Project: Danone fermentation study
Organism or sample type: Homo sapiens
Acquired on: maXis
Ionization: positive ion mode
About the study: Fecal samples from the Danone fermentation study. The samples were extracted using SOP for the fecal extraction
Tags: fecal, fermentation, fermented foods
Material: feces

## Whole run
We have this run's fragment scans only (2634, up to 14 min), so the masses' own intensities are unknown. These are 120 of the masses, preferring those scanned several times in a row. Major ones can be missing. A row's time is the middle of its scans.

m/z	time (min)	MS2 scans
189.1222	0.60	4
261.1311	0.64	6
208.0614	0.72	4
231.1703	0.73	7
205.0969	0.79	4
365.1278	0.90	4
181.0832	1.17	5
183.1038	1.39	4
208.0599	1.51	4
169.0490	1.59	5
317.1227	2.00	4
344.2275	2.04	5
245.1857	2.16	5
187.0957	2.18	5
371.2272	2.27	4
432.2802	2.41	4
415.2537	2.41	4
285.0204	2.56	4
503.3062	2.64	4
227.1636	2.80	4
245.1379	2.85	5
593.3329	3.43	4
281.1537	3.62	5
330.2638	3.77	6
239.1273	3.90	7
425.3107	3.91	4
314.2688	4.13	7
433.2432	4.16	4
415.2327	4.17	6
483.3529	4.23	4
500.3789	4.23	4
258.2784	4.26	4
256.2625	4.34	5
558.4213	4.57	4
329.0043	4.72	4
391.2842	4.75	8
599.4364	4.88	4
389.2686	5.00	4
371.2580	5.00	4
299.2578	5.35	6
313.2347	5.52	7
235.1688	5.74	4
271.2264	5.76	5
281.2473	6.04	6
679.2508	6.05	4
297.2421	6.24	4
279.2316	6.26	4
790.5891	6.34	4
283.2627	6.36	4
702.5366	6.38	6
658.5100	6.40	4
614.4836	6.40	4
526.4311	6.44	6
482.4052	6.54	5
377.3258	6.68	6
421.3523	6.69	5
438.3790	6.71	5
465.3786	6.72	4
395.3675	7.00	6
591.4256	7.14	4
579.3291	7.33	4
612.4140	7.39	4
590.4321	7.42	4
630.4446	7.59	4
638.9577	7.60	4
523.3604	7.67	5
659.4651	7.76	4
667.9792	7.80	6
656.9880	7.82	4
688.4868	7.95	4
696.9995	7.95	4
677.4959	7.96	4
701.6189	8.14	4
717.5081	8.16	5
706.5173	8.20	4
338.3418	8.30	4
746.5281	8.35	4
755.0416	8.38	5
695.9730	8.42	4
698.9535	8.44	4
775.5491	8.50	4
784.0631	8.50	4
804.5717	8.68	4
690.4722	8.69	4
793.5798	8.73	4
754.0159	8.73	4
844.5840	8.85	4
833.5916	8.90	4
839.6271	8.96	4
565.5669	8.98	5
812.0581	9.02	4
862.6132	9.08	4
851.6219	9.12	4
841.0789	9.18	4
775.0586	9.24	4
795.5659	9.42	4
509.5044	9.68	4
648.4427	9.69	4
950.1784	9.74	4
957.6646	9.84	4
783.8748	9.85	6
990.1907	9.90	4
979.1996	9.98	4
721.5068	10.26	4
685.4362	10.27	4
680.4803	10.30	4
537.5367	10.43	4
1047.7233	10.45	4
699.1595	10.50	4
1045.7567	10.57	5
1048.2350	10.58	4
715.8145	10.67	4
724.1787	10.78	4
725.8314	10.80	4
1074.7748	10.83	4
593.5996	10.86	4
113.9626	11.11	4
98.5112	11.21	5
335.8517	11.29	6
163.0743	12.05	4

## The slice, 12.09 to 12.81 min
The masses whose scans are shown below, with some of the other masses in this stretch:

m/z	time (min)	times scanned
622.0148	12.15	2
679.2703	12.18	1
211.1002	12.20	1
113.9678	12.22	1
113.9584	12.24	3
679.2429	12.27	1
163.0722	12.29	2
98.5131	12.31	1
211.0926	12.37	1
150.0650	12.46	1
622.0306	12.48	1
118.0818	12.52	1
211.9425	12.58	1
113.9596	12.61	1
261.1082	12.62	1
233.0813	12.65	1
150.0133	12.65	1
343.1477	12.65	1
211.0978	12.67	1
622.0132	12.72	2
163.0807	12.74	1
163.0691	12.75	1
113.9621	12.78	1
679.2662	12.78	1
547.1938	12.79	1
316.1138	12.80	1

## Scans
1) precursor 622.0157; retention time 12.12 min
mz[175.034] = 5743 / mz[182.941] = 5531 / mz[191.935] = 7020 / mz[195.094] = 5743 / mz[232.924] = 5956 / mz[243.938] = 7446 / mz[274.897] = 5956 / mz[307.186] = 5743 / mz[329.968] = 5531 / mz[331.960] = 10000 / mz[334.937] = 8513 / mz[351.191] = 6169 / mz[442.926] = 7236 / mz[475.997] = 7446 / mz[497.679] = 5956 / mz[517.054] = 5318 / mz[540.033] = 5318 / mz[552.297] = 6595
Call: Likely inorganic or metal-containing ion.

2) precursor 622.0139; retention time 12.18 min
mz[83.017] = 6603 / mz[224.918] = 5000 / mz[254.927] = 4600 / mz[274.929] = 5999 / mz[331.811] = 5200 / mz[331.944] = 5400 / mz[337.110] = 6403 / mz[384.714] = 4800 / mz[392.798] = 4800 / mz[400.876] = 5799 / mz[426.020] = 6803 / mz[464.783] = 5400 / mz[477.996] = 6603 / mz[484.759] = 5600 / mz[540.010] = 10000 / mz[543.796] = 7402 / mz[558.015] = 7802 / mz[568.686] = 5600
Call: Likely inorganic or metal-containing ion.

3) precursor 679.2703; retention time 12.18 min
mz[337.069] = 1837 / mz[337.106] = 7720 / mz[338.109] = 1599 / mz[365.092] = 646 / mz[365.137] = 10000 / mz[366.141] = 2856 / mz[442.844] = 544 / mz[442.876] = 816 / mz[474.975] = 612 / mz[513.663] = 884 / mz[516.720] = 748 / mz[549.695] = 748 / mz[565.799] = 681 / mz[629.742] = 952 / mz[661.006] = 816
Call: Best ion formula, uncertain: C35H44NaO12+. A better scan would help confirm this.
Annotated peaks:
337.069: C19H13O6+
337.106: C20H17O5+
365.137: C22H21O5+

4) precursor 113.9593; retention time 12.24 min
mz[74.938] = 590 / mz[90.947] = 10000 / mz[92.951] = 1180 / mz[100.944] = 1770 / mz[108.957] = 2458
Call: Likely inorganic or metal-containing ion.

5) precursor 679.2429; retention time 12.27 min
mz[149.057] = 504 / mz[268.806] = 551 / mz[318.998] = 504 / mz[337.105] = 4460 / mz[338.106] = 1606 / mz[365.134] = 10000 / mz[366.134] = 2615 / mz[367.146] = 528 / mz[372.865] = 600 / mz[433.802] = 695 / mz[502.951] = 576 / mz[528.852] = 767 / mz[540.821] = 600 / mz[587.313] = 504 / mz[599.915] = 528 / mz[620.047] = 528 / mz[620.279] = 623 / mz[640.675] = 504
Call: C35H35N8O5S+; most likely C35H34N8O5S as [M+H]+. No structure assigned. A better scan would help confirm this.
Ranked candidates for C35H34N8O5S [M+H]+:
[C-]#[N+]C(=Cc1cc2c(s1)-c1ccc(N(C)CCOC(=O)NCc3ccc(COc4nc(N)nc5nc[nH]c45)cc3)cc1C2(C)C)C(=O)OC (0.13)
COC(=O)C(C#N)=Cc1cc2c(s1)-c1ccc(N(C)CCOC(=O)NCc3ccc(COc4nc(N)nc5nc[nH]c45)cc3)cc1C2(C)C (0.06)
something else (0.81)

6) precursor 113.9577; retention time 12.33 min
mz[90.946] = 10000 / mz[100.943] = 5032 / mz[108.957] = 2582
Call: Likely inorganic or metal-containing ion. A better scan would help confirm this.

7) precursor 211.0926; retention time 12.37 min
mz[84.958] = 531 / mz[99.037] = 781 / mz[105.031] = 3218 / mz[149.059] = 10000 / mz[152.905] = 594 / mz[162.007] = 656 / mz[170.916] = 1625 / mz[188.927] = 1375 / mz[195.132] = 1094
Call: Best ion formula, uncertain: C9H16NaO4+. A better scan would help confirm this.

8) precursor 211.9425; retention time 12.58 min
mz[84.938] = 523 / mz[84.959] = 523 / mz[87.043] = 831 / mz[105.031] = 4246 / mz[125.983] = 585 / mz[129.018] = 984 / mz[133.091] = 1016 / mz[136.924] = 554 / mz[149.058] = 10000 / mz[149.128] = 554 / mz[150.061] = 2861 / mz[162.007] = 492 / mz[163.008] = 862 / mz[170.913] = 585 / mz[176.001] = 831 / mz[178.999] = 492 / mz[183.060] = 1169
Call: No confident formula. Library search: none.

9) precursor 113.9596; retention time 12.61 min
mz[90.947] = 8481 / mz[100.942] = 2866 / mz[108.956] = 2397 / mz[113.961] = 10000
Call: Likely inorganic or metal-containing ion.

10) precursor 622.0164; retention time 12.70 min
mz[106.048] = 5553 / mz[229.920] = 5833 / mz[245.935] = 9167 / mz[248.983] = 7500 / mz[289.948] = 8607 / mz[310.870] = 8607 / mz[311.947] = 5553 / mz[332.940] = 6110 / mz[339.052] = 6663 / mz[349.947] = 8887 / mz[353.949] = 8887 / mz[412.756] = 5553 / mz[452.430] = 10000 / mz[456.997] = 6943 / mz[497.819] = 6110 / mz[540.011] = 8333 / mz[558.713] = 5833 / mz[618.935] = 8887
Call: Likely inorganic or metal-containing ion.

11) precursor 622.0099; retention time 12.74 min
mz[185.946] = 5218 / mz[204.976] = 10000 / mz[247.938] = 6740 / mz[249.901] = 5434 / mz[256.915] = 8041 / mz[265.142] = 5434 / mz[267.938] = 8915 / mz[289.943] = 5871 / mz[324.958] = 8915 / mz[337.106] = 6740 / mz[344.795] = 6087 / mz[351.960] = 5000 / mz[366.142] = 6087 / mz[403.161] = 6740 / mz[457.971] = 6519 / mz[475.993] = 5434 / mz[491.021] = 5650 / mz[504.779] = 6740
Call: Likely inorganic or metal-containing ion.

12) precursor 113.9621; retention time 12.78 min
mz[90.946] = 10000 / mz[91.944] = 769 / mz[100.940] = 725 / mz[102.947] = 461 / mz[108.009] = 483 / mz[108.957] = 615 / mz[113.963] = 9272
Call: Likely inorganic or metal-containing ion. A better scan would help confirm this.

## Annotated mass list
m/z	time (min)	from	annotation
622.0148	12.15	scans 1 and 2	probably an inorganic or metal-containing ion
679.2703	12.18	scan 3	tentatively C35H44NaO12+
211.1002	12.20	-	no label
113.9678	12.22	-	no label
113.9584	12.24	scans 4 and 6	probably an inorganic or metal-containing ion
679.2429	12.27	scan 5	probably C35H34N8O5S [M+H]+
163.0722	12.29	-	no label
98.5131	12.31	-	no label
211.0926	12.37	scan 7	tentatively C9H16NaO4+
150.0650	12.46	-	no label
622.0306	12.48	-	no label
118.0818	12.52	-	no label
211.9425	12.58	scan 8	no label
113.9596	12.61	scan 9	probably an inorganic or metal-containing ion
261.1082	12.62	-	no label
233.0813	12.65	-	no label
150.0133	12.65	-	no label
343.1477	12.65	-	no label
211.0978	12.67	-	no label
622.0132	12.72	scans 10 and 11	probably an inorganic or metal-containing ion
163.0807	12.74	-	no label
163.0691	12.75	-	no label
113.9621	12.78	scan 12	probably an inorganic or metal-containing ion
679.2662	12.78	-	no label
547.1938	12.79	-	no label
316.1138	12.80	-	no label